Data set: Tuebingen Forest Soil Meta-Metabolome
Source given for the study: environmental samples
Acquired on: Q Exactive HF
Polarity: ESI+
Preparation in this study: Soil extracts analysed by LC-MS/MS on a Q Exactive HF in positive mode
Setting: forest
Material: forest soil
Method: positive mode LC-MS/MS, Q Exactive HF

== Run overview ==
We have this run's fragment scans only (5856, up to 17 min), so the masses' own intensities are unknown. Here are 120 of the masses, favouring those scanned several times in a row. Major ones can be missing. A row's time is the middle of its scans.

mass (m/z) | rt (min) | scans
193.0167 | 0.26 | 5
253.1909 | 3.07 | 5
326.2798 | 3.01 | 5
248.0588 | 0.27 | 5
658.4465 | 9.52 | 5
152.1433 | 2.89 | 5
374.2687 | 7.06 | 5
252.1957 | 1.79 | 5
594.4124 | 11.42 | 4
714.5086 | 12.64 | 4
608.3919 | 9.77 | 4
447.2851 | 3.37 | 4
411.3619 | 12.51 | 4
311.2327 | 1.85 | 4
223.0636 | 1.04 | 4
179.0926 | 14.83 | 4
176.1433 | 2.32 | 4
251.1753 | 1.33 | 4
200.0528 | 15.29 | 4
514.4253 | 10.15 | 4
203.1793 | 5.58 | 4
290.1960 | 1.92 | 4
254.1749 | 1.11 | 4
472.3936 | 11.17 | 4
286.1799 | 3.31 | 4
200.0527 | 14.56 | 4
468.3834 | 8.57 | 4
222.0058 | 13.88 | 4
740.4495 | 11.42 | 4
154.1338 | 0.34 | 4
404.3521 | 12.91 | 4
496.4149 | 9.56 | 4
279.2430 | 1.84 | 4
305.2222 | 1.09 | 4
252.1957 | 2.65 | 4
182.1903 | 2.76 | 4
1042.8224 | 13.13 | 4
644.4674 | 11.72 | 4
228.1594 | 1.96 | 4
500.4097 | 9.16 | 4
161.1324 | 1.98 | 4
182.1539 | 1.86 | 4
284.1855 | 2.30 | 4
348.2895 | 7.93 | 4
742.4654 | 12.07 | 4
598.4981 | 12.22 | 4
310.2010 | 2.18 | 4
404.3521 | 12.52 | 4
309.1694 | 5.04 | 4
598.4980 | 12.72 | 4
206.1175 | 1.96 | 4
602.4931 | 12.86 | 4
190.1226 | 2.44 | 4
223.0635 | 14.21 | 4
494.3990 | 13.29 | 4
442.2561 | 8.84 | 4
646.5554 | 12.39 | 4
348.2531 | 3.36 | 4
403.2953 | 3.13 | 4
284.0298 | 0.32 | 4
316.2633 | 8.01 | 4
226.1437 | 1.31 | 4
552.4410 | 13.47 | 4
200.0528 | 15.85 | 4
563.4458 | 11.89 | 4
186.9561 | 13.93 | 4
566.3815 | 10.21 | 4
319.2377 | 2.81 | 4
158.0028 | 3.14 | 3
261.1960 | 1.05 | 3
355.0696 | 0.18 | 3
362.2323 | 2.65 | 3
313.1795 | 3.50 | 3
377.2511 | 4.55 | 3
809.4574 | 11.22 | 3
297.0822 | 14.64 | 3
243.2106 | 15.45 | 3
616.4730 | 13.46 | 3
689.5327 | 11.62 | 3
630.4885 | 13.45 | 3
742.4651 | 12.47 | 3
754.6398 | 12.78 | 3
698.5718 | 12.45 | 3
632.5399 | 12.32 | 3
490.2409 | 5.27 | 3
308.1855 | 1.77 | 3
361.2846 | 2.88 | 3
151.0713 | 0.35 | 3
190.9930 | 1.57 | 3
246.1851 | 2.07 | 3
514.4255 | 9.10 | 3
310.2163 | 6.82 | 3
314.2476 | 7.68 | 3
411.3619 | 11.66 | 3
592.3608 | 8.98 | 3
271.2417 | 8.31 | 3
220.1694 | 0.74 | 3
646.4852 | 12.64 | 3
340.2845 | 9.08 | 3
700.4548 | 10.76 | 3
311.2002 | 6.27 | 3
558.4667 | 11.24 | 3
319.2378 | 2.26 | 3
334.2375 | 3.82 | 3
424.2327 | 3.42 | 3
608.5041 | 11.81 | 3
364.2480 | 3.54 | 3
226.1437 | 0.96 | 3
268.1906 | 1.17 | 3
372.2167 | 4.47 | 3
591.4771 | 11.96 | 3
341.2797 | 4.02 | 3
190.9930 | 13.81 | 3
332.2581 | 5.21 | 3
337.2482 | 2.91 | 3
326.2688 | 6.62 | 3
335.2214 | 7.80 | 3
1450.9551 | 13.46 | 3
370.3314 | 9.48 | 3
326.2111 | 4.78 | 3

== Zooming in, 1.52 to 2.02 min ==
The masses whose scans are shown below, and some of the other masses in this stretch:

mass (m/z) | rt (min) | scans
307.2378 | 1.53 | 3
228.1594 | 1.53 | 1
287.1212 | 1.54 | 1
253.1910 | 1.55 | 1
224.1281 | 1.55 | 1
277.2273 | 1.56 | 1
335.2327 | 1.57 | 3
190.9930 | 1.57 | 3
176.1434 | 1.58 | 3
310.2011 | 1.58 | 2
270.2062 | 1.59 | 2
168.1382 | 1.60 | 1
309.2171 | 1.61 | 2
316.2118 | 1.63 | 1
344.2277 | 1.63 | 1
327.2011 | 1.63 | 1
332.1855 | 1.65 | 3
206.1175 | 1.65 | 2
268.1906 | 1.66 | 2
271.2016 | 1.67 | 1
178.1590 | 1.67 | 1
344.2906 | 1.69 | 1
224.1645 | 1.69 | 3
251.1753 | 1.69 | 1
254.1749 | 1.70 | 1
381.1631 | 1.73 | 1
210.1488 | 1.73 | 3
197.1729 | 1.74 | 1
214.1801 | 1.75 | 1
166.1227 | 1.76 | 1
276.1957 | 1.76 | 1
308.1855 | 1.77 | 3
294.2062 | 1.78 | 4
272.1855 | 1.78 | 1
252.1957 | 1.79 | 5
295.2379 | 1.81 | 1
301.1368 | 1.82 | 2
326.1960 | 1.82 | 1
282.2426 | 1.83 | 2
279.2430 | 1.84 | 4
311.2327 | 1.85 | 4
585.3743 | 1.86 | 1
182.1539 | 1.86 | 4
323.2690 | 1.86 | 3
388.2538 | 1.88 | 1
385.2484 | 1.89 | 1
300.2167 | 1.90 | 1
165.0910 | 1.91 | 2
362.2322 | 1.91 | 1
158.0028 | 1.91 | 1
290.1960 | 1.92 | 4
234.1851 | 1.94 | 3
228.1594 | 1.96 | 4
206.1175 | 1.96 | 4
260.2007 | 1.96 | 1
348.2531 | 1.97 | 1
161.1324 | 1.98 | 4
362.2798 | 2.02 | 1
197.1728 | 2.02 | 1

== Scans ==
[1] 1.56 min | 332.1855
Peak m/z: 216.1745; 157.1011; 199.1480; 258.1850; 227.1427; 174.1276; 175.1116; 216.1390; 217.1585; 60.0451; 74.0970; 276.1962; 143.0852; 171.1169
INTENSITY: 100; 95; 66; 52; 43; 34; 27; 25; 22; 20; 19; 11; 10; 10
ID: Ion formula C19H26NO4+; adduct and structure open. Confidence 0.98.
Fragment ions:
- m/z 276.1962 C17H26NO2+ loss of C2O2
- m/z 258.1850 C17H24NO+ loss of C2H2O3
- m/z 227.1427 C16H19O+
- m/z 217.1585 C15H21O+
- m/z 216.1745 C15H22N+
- m/z 216.1390 C14H18NO+
- m/z 199.1480 C15H19+
- m/z 175.1116 C12H15O+
- m/z 174.1276 C12H16N+
- m/z 143.0852 C11H11+
- m/z 74.0970 C4H12N+
- m/z 60.0451 C2H6NO+

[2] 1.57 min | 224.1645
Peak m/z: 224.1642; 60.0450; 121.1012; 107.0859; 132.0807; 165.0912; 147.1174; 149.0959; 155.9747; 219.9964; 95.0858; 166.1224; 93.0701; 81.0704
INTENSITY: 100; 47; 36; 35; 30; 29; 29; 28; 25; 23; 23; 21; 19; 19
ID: Ion formula C13H22NO2+; adduct and structure open. Confidence 0.98.
Fragment ions:
- m/z 224.1642 C13H22NO2+ precursor
- m/z 166.1224 C10H16NO+ loss of C3H6O
- m/z 165.0912 C10H13O2+ loss of C3H9N
- m/z 149.0959 C10H13O+ loss of C3H9NO
- m/z 107.0859 C8H11+
- m/z 95.0858 C7H11+
- m/z 93.0701 C7H9+
- m/z 81.0704 C6H9+

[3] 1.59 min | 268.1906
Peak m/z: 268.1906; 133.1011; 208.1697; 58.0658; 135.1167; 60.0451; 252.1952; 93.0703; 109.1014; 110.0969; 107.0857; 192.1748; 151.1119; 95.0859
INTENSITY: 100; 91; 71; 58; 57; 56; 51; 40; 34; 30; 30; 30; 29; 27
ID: Ion formula C15H26NO3+; adduct and structure open. Confidence 1.00.
Fragment ions:
- m/z 268.1906 C15H26NO3+ precursor
- m/z 208.1697 C13H22NO+ loss of C2H4O2
- m/z 192.1748 C13H22N+ loss of C2H4O3
- m/z 151.1119 C10H15O+
- m/z 109.1014 C8H13+
- m/z 107.0857 C8H11+
- m/z 95.0859 C7H11+
- m/z 93.0703 C7H9+

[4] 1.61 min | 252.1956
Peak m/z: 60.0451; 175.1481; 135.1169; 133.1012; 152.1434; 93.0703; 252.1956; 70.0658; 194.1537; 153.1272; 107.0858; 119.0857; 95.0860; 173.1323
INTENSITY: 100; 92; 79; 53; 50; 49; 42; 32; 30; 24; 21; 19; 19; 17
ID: Ion formula C15H26NO2+; adduct and structure open. Confidence 0.97.
Fragment ions:
- m/z 252.1956 C15H26NO2+ precursor
- m/z 194.1537 C12H20NO+ loss of C3H6O
- m/z 175.1481 C13H19+ loss of C2H7NO2
- m/z 153.1272 C10H17O+ loss of C5H9NO
- m/z 152.1434 C10H18N+
- m/z 119.0857 C9H11+
- m/z 107.0858 C8H11+
- m/z 95.0860 C7H11+
- m/z 93.0703 C7H9+
- m/z 70.0658 C4H8N+
- m/z 60.0451 C2H6NO+

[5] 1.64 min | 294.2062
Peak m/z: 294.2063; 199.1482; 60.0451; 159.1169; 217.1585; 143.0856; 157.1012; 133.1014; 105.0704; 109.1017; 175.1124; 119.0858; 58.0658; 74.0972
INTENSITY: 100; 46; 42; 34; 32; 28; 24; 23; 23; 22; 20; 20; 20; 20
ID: Ion formula C17H28NO3+; adduct and structure open. Confidence 0.98.
Fragment ions:
- m/z 294.2063 C17H28NO3+ precursor
- m/z 217.1585 C15H21O+ loss of C2H7NO2
- m/z 199.1482 C15H19+
- m/z 175.1124 C12H15O+
- m/z 143.0856 C11H11+
- m/z 119.0858 C9H11+
- m/z 109.1017 C8H13+
- m/z 105.0704 C8H9+
- m/z 74.0972 C4H12N+
- m/z 60.0451 C2H6NO+
- m/z 58.0658 C3H8N+

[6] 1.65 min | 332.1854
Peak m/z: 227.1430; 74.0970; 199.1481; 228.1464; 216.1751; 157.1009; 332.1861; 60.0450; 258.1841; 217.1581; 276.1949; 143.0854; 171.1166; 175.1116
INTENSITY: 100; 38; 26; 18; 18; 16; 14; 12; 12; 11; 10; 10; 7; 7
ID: Ion formula C19H26NO4+; adduct and structure open. Confidence 0.98.
Fragment ions:
- m/z 332.1861 C19H26NO4+ precursor
- m/z 227.1430 C16H19O+
- m/z 217.1581 C15H21O+
- m/z 216.1751 C15H22N+
- m/z 199.1481 C15H19+
- m/z 175.1116 C12H15O+
- m/z 143.0854 C11H11+
- m/z 74.0970 C4H12N+
- m/z 60.0450 C2H6NO+

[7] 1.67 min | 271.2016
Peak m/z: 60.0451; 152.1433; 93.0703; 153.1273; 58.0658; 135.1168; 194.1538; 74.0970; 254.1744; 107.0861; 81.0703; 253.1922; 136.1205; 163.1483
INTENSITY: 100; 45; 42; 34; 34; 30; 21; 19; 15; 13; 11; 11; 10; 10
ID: Best ion formula, uncertain: C14H27N2O3+. Another ion of the same compound would help confirm this. Confidence 0.62.
Fragment ions:
- m/z 254.1744 C14H24NO3+ loss of NH3
- m/z 253.1922 C14H25N2O2+ loss of H2O
- m/z 194.1538 C12H20NO+ loss of C2H7NO2
- m/z 163.1483 C12H19+
- m/z 153.1273 C10H17O+
- m/z 152.1433 C10H18N+
- m/z 107.0861 C8H11+
- m/z 93.0703 C7H9+
- m/z 81.0703 C6H9+
- m/z 74.0970 C4H12N+
- m/z 60.0451 C2H6NO+
- m/z 58.0658 C3H8N+

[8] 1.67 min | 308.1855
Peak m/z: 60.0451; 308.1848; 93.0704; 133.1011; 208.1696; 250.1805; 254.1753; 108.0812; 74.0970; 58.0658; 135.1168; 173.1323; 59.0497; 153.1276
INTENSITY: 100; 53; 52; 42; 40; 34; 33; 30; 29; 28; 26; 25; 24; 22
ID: Ion formula C17H26NO4+; adduct and structure open. Confidence 1.00.
Fragment ions:
- m/z 308.1848 C17H26NO4+ precursor
- m/z 254.1753 C14H24NO3+ loss of C3H2O
- m/z 250.1805 C15H24NO2+ loss of C2H2O2
- m/z 208.1696 C13H22NO+
- m/z 153.1276 C10H17O+
- m/z 108.0812 C7H10N+
- m/z 93.0704 C7H9+
- m/z 74.0970 C4H12N+
- m/z 60.0451 C2H6NO+
- m/z 59.0497 C3H7O+
- m/z 58.0658 C3H8N+

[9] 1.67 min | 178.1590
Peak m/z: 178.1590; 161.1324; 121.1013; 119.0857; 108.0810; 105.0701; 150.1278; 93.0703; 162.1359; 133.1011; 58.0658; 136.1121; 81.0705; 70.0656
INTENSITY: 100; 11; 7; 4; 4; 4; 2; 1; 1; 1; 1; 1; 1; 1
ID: Ion formula C12H20N+; adduct and structure open. Confidence 0.99.
Fragment ions:
- m/z 178.1590 C12H20N+ precursor
- m/z 150.1278 C10H16N+ loss of C2H4
- m/z 136.1121 C9H14N+ loss of C3H6
- m/z 119.0857 C9H11+ loss of C3H9N
- m/z 108.0810 C7H10N+ loss of C5H10
- m/z 105.0701 C8H9+ loss of C4H11N
- m/z 93.0703 C7H9+ loss of C5H11N
- m/z 81.0705 C6H9+ loss of C6H11N
- m/z 70.0656 C4H8N+
- m/z 58.0658 C3H8N+

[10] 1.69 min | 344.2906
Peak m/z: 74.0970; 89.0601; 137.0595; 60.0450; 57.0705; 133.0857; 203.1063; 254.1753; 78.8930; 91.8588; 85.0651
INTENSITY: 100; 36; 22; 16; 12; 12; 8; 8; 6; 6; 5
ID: Fragments with one fitting formula: 89.0601 C4H9O2+. Possible markers: 89.0601 (polyethylene glycol unit).

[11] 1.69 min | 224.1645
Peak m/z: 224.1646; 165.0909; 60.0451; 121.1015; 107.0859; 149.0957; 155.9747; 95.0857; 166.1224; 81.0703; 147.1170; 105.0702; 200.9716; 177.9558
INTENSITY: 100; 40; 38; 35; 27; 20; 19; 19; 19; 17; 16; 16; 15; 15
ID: Ion formula C13H22NO2+; adduct and structure open. Confidence 0.98.
Fragment ions:
- m/z 224.1646 C13H22NO2+ precursor
- m/z 166.1224 C10H16NO+ loss of C3H6O
- m/z 165.0909 C10H13O2+ loss of C3H9N
- m/z 149.0957 C10H13O+ loss of C3H9NO
- m/z 107.0859 C8H11+
- m/z 105.0702 C8H9+
- m/z 95.0857 C7H11+
- m/z 81.0703 C6H9+

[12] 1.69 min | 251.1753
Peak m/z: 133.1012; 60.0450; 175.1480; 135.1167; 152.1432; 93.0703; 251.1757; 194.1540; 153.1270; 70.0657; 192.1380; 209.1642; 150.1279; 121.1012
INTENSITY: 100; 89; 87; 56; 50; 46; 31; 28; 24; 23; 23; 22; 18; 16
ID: C14H23N2O2+; most likely C14H22N2O2 as [M+H]+. No structure assigned. Confidence 0.80.
Fragment ions:
- m/z 251.1757 C14H23N2O2+ precursor
- m/z 209.1642 C12H21N2O+ loss of C2H2O
- m/z 194.1540 C12H20NO+ loss of C2H3NO
- m/z 192.1380 C12H18NO+ loss of C2H5NO
- m/z 175.1480 C13H19+ loss of CH4N2O2
- m/z 153.1270 C10H17O+ loss of C4H6N2O
- m/z 152.1432 C10H18N+ loss of C4H5NO2
- m/z 150.1279 C10H16N+
- m/z 93.0703 C7H9+
- m/z 70.0657 C4H8N+
- m/z 60.0450 C2H6NO+
Structure candidates for C14H22N2O2 [M+H]+, most likely first:
- N-(6-acetamidocyclodeca-3,8-dien-1-yl)acetamide, CC(=O)NC1CC=CCC(NC(C)=O)CC=CC1: 0.06
- N-(3-acetamido-1-adamantyl)acetamide, CC(=O)NC12CC3CC(C1)CC(NC(C)=O)(C3)C2: 0.05
- other: 0.89

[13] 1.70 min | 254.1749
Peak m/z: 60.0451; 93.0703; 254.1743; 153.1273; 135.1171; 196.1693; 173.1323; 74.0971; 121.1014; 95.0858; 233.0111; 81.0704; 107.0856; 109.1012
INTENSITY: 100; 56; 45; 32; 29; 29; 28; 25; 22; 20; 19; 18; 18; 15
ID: Ion formula C14H24NO3+; adduct and structure open. Another ion of the same compound would help confirm this. Confidence 0.94.
Fragment ions:
- m/z 254.1743 C14H24NO3+ precursor
- m/z 196.1693 C12H22NO+ loss of C2H2O2
- m/z 153.1273 C10H17O+
- m/z 109.1012 C8H13+
- m/z 107.0856 C8H11+
- m/z 95.0858 C7H11+
- m/z 93.0703 C7H9+
- m/z 81.0704 C6H9+
- m/z 74.0971 C4H12N+
- m/z 60.0451 C2H6NO+

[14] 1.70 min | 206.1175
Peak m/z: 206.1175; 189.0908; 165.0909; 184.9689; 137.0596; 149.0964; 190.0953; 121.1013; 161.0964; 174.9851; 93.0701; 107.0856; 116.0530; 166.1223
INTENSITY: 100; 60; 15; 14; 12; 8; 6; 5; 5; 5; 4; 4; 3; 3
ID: Ion formula C12H16NO2+; adduct and structure open. Confidence 0.96.
Fragment ions:
- m/z 206.1175 C12H16NO2+ precursor
- m/z 189.0908 C12H13O2+ loss of NH3
- m/z 165.0909 C10H13O2+ loss of C2H3N
- m/z 161.0964 C11H13O+ loss of CH3NO
- m/z 149.0964 C10H13O+ loss of C2H3NO
- m/z 137.0596 C8H9O2+ loss of C4H7N
- m/z 107.0856 C8H11+ loss of C4H5NO2
- m/z 93.0701 C7H9+

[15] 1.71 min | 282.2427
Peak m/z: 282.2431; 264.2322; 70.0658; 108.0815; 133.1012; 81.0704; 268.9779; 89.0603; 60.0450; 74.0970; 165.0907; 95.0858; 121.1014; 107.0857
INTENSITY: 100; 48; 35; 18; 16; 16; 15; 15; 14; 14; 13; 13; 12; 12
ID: Ion formula C17H32NO2+; adduct and structure open. Confidence 1.00.
Fragment ions:
- m/z 282.2431 C17H32NO2+ precursor
- m/z 264.2322 C17H30NO+ loss of H2O
- m/z 108.0815 C7H10N+
- m/z 107.0857 C8H11+
- m/z 95.0858 C7H11+
- m/z 81.0704 C6H9+
- m/z 74.0970 C4H12N+
- m/z 70.0658 C4H8N+
- m/z 60.0450 C2H6NO+

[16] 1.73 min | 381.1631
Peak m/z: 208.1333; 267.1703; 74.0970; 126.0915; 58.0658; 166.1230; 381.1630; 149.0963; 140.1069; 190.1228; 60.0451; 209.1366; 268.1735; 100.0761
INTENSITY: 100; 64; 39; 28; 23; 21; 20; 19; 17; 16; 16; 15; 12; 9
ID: Fragments with one fitting formula: 166.1230 C10H16NO+, 149.0963 C10H13O+, 140.1069 C8H14NO+, 126.0915 C7H12NO+, 100.0761 C5H10NO+.

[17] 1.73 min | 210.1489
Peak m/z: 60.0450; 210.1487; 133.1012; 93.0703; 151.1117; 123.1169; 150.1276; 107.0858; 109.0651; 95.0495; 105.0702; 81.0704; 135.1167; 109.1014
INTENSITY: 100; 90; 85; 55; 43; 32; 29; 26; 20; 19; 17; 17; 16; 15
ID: Ion formula C12H20NO2+; adduct and structure open. Confidence 1.00.
Fragment ions:
- m/z 210.1487 C12H20NO2+ precursor
- m/z 151.1117 C10H15O+ loss of C2H5NO
- m/z 150.1276 C10H16N+ loss of C2H4O2
- m/z 109.1014 C8H13+
- m/z 109.0651 C7H9O+
- m/z 107.0858 C8H11+
- m/z 105.0702 C8H9+
- m/z 95.0495 C6H7O+
- m/z 93.0703 C7H9+
- m/z 81.0704 C6H9+
- m/z 60.0450 C2H6NO+

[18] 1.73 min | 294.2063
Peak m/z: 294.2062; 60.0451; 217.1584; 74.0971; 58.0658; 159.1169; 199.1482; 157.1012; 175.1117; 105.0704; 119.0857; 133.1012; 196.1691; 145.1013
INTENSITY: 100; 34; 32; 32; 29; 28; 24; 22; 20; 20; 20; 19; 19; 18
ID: Ion formula C17H28NO3+; adduct and structure open. Confidence 1.00.
Fragment ions:
- m/z 294.2062 C17H28NO3+ precursor
- m/z 217.1584 C15H21O+ loss of C2H7NO2
- m/z 199.1482 C15H19+
- m/z 196.1691 C12H22NO+ loss of C5H6O2
- m/z 175.1117 C12H15O+
- m/z 119.0857 C9H11+
- m/z 105.0704 C8H9+

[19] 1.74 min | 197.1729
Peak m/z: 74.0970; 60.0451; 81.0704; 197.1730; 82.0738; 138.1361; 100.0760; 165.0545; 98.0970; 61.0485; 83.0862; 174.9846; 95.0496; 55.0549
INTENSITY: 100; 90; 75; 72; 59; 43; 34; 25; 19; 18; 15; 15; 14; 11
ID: Ion formula C12H22NO+; adduct and structure open. What was isolated is the M+1 isotope of that ion. Confidence 0.92.

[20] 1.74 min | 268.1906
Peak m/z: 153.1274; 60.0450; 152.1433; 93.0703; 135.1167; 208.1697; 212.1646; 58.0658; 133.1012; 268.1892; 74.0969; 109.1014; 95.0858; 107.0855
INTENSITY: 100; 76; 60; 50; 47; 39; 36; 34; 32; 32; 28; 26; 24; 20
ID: Ion formula C15H26NO3+; adduct and structure open. Confidence 0.98.
Fragment ions:
- m/z 268.1892 C15H26NO3+ precursor
- m/z 212.1646 C12H22NO2+ loss of C3H4O
- m/z 208.1697 C13H22NO+ loss of C2H4O2
- m/z 153.1274 C10H17O+
- m/z 152.1433 C10H18N+
- m/z 109.1014 C8H13+
- m/z 107.0855 C8H11+
- m/z 95.0858 C7H11+
- m/z 93.0703 C7H9+

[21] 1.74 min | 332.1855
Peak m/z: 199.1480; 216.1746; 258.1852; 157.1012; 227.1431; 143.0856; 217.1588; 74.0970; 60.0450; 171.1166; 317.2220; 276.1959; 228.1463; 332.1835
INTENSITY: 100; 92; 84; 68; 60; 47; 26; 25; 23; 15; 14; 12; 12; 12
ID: Ion formula C19H26NO4+; adduct and structure open. Confidence 0.98.
Fragment ions:
- m/z 332.1835 C19H26NO4+ precursor
- m/z 276.1959 C17H26NO2+ loss of C2O2
- m/z 258.1852 C17H24NO+ loss of C2H2O3
- m/z 227.1431 C16H19O+
- m/z 217.1588 C15H21O+
- m/z 216.1746 C15H22N+
- m/z 199.1480 C15H19+
- m/z 143.0856 C11H11+
- m/z 74.0970 C4H12N+
- m/z 60.0450 C2H6NO+

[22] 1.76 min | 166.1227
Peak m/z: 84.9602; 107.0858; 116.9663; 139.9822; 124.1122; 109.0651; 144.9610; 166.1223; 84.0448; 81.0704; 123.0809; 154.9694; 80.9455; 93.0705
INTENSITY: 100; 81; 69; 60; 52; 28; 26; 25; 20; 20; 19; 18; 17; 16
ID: Best ion formula, uncertain: C10H16NO+.

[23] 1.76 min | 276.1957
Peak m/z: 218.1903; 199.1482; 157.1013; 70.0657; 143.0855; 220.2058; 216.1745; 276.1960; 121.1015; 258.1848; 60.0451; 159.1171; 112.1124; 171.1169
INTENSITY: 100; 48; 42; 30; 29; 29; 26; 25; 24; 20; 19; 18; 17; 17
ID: Ion formula C17H26NO2+; adduct and structure open. Confidence 0.98.
Fragment ions:
- m/z 276.1960 C17H26NO2+ precursor
- m/z 258.1848 C17H24NO+ loss of H2O
- m/z 220.2058 C15H26N+ loss of C2O2
- m/z 218.1903 C15H24N+ loss of C2H2O2
- m/z 216.1745 C15H22N+ loss of C2H4O2
- m/z 199.1482 C15H19+ loss of C2H7NO2
- m/z 143.0855 C11H11+
- m/z 112.1124 C7H14N+
- m/z 70.0657 C4H8N+
- m/z 60.0451 C2H6NO+

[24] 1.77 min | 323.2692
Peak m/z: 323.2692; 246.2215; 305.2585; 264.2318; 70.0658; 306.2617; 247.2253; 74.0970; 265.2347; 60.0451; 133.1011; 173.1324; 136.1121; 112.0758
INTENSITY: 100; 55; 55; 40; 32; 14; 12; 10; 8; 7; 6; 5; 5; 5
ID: Ion formula C19H35N2O2+; adduct and structure open. Confidence 0.94.
Fragment ions:
- m/z 323.2692 C19H35N2O2+ precursor
- m/z 305.2585 C19H33N2O+ loss of H2O
- m/z 264.2318 C17H30NO+ loss of C2H5NO
- m/z 246.2215 C17H28N+ loss of C2H7NO2
- m/z 136.1121 C9H14N+
- m/z 112.0758 C6H10NO+
- m/z 74.0970 C4H12N+
- m/z 70.0658 C4H8N+
- m/z 60.0451 C2H6NO+

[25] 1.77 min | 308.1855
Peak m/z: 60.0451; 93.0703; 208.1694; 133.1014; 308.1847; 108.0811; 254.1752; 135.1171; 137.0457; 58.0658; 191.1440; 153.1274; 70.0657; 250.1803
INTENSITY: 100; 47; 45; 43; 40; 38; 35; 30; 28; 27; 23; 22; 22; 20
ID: Ion formula C17H26NO4+; adduct and structure open. Confidence 1.00.
Fragment ions:
- m/z 308.1847 C17H26NO4+ precursor
- m/z 254.1752 C14H24NO3+ loss of C3H2O
- m/z 250.1803 C15H24NO2+ loss of C2H2O2
- m/z 208.1694 C13H22NO+
- m/z 191.1440 C13H19O+
- m/z 153.1274 C10H17O+
- m/z 108.0811 C7H10N+
- m/z 93.0703 C7H9+
- m/z 70.0657 C4H8N+
- m/z 60.0451 C2H6NO+
- m/z 58.0658 C3H8N+

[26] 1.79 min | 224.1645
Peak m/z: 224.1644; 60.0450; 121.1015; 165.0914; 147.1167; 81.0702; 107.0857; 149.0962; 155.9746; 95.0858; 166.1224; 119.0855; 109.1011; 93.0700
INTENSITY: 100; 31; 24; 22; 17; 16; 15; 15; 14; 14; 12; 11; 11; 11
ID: Ion formula C13H22NO2+; adduct and structure open. Confidence 0.98.
Fragment ions:
- m/z 224.1644 C13H22NO2+ precursor
- m/z 166.1224 C10H16NO+ loss of C3H6O
- m/z 165.0914 C10H13O2+ loss of C3H9N
- m/z 149.0962 C10H13O+ loss of C3H9NO
- m/z 119.0855 C9H11+
- m/z 109.1011 C8H13+
- m/z 107.0857 C8H11+
- m/z 95.0858 C7H11+
- m/z 93.0700 C7H9+
- m/z 81.0702 C6H9+

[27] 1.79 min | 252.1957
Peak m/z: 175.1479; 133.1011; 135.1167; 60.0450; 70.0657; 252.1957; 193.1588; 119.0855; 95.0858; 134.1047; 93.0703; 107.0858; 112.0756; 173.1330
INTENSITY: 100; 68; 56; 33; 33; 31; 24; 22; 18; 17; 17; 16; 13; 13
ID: Ion formula C15H26NO2+; adduct and structure open. Confidence 0.97.
Fragment ions:
- m/z 252.1957 C15H26NO2+ precursor
- m/z 193.1588 C13H21O+ loss of C2H5NO
- m/z 175.1479 C13H19+ loss of C2H7NO2
- m/z 119.0855 C9H11+
- m/z 112.0756 C6H10NO+
- m/z 107.0858 C8H11+
- m/z 95.0858 C7H11+
- m/z 93.0703 C7H9+
- m/z 70.0657 C4H8N+
- m/z 60.0450 C2H6NO+

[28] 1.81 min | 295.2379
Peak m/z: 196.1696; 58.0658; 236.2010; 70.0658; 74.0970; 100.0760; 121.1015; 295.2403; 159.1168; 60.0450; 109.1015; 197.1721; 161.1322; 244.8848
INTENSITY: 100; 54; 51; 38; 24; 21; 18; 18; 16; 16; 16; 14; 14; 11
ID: Fragments with one fitting formula: 109.1015 C8H13+, 100.0760 C5H10NO+.

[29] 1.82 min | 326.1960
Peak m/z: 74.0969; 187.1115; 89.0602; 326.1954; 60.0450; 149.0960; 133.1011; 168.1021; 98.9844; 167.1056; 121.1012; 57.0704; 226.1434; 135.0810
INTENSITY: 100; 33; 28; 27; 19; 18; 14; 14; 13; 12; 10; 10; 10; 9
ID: Best ion formula, uncertain: C17H28NO5+. Confidence 0.62.
Fragment ions:
- m/z 326.1954 C17H28NO5+ precursor
- m/z 226.1434 C12H20NO3+
- m/z 168.1021 C9H14NO2+
- m/z 149.0960 C10H13O+
- m/z 135.0810 C9H11O+
- m/z 74.0969 C4H12N+
- m/z 60.0450 C2H6NO+
- m/z 57.0704 C4H9+

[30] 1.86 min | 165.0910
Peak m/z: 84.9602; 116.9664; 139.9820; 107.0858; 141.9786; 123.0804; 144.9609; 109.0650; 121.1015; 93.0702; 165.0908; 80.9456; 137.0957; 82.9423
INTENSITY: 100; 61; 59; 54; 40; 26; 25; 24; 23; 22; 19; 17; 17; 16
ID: C10H13O2+; most likely C10H12O2 as [M+H]+. No structure assigned. Much of the strong signal is not assigned to this ion.

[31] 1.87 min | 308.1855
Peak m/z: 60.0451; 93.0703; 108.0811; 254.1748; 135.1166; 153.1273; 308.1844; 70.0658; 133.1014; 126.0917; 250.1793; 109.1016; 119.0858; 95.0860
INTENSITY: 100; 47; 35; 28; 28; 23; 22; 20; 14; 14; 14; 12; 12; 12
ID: Ion formula C17H26NO4+; adduct and structure open. Confidence 1.00.
Fragment ions:
- m/z 308.1844 C17H26NO4+ precursor
- m/z 254.1748 C14H24NO3+ loss of C3H2O
- m/z 153.1273 C10H17O+
- m/z 126.0917 C7H12NO+
- m/z 119.0858 C9H11+
- m/z 109.1016 C8H13+
- m/z 108.0811 C7H10N+
- m/z 95.0860 C7H11+
- m/z 93.0703 C7H9+
- m/z 70.0658 C4H8N+
- m/z 60.0451 C2H6NO+

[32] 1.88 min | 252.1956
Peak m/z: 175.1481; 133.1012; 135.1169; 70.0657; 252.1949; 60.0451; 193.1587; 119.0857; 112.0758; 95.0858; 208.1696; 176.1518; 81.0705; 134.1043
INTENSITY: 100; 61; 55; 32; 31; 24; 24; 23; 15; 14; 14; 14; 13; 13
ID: Ion formula C15H26NO2+; adduct and structure open. Confidence 0.97.
Fragment ions:
- m/z 252.1949 C15H26NO2+ precursor
- m/z 208.1696 C13H22NO+ loss of C2H4O
- m/z 193.1587 C13H21O+ loss of C2H5NO
- m/z 175.1481 C13H19+ loss of C2H7NO2
- m/z 119.0857 C9H11+
- m/z 112.0758 C6H10NO+
- m/z 95.0858 C7H11+
- m/z 81.0705 C6H9+
- m/z 70.0657 C4H8N+
- m/z 60.0451 C2H6NO+

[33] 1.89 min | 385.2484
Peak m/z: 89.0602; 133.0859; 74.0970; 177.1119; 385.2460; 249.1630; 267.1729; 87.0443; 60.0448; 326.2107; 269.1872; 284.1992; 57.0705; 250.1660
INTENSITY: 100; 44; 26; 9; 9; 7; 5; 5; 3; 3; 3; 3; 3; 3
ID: Fragments with one fitting formula: 89.0602 C4H9O2+, 87.0443 C4H7O2+, 74.0970 C4H12N+. Possible markers: 89.0602 (polyethylene glycol unit).

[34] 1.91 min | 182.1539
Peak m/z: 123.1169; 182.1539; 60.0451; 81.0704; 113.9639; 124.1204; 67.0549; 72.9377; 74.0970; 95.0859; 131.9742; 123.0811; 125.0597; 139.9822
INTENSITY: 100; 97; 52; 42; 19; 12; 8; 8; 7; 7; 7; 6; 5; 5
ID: C11H20NO+; most likely C11H19NO as [M+H]+. No structure assigned. Confidence 0.89.
Fragment ions:
- m/z 182.1539 C11H20NO+ precursor
- m/z 123.0811 C8H11O+ loss of C3H9N
- m/z 95.0859 C7H11+ loss of C4H9NO
- m/z 81.0704 C6H9+
- m/z 74.0970 C4H12N+
- m/z 67.0549 C5H7+
- m/z 60.0451 C2H6NO+

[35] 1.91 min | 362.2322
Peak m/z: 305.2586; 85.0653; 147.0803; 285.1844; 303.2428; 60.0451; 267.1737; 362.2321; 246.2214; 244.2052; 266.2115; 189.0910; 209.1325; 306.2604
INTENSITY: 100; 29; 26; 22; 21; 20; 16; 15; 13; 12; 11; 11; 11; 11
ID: Ion formula C21H32NO4+; adduct and structure open. Confidence 0.95.
Fragment ions:
- m/z 362.2321 C21H32NO4+ precursor
- m/z 285.1844 C19H25O2+ loss of C2H7NO2
- m/z 267.1737 C19H23O+
- m/z 266.2115 C16H28NO2+ loss of C5H4O2
- m/z 246.2214 C17H28N+
- m/z 244.2052 C17H26N+
- m/z 189.0910 C12H13O2+
- m/z 147.0803 C10H11O+
- m/z 85.0653 C5H9O+

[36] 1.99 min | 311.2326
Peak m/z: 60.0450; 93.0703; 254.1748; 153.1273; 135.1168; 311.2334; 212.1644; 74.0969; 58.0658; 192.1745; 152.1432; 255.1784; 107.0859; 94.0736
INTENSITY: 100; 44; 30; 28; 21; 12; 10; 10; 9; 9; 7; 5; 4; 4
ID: Best ion formula, uncertain: C17H31N2O3+. Another ion of the same compound would help confirm this. Confidence 0.81.
Fragment ions:
- m/z 311.2334 C17H31N2O3+ precursor
- m/z 254.1748 C14H24NO3+ loss of C3H7N
- m/z 212.1644 C12H22NO2+ loss of C5H9NO
- m/z 192.1745 C13H22N+
- m/z 153.1273 C10H17O+
- m/z 152.1432 C10H18N+
- m/z 107.0859 C8H11+
- m/z 93.0703 C7H9+
- m/z 74.0969 C4H12N+
- m/z 60.0450 C2H6NO+
- m/z 58.0658 C3H8N+

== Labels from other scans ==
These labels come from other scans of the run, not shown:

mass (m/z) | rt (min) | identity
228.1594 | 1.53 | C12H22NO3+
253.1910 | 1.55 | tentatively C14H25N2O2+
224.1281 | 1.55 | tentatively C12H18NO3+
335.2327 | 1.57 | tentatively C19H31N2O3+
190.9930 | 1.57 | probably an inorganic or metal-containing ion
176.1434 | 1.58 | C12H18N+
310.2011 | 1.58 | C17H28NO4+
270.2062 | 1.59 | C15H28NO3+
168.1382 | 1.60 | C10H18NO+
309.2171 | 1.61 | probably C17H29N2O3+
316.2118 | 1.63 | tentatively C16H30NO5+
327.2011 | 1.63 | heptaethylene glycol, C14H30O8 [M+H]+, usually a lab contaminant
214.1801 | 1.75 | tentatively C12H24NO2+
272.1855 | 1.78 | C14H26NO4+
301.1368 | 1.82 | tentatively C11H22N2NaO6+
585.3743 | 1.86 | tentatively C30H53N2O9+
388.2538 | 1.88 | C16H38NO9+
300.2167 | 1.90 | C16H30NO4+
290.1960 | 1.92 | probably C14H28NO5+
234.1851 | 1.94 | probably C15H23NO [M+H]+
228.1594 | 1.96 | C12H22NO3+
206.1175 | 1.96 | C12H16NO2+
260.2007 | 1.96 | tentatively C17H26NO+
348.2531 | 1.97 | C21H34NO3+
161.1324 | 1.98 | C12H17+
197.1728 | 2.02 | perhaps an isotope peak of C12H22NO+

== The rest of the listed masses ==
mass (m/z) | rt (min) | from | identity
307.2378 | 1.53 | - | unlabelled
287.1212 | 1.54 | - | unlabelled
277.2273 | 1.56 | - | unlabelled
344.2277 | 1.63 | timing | probably [M+NH4]+ of the molecule that gives 327.2011 (heptaethylene glycol), usually a lab contaminant
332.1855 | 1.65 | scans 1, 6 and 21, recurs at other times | C19H26NO4+ (perhaps background, or a peak's tail)
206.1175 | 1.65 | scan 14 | C12H16NO2+
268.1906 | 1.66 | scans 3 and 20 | C15H26NO3+
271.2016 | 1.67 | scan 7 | tentatively C14H27N2O3+
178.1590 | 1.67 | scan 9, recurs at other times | C12H20N+ (perhaps background, or a peak's tail)
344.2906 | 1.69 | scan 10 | unlabelled
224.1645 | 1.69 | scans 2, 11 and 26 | C13H22NO2+
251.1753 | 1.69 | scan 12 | probably C14H22N2O2 [M+H]+
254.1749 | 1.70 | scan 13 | probably C14H24NO3+
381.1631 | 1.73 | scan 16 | unlabelled
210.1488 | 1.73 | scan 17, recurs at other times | C12H20NO2+ (perhaps background, or a peak's tail)
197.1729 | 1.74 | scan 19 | perhaps an isotope peak of C12H22NO+
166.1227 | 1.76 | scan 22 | tentatively C10H16NO+
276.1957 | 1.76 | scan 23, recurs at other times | C17H26NO2+ (perhaps background, or a peak's tail)
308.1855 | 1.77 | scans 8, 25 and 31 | C17H26NO4+
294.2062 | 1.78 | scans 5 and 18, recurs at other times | C17H28NO3+ (perhaps background, or a peak's tail)
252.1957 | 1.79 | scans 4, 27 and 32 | C15H26NO2+
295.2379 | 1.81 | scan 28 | unlabelled
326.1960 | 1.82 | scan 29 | tentatively C17H28NO5+
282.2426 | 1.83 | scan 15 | C17H32NO2+
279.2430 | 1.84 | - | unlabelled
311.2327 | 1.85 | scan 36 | tentatively C17H31N2O3+
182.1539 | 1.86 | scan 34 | probably C11H19NO [M+H]+
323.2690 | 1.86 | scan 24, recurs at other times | C19H35N2O2+ (perhaps background, or a peak's tail)
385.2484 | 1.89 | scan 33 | unlabelled
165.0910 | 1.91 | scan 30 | probably C10H12O2 [M+H]+ (the spectrum may be mixed)
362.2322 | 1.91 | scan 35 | C21H32NO4+
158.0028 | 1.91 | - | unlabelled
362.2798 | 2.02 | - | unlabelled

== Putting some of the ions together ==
- At 1.63 min, 2 masses probably come from one molecule, heptaethylene glycol (C14H30O8), usually a lab contaminant: 327.2011 [M+H]+ and 344.2277 [M+NH4]+.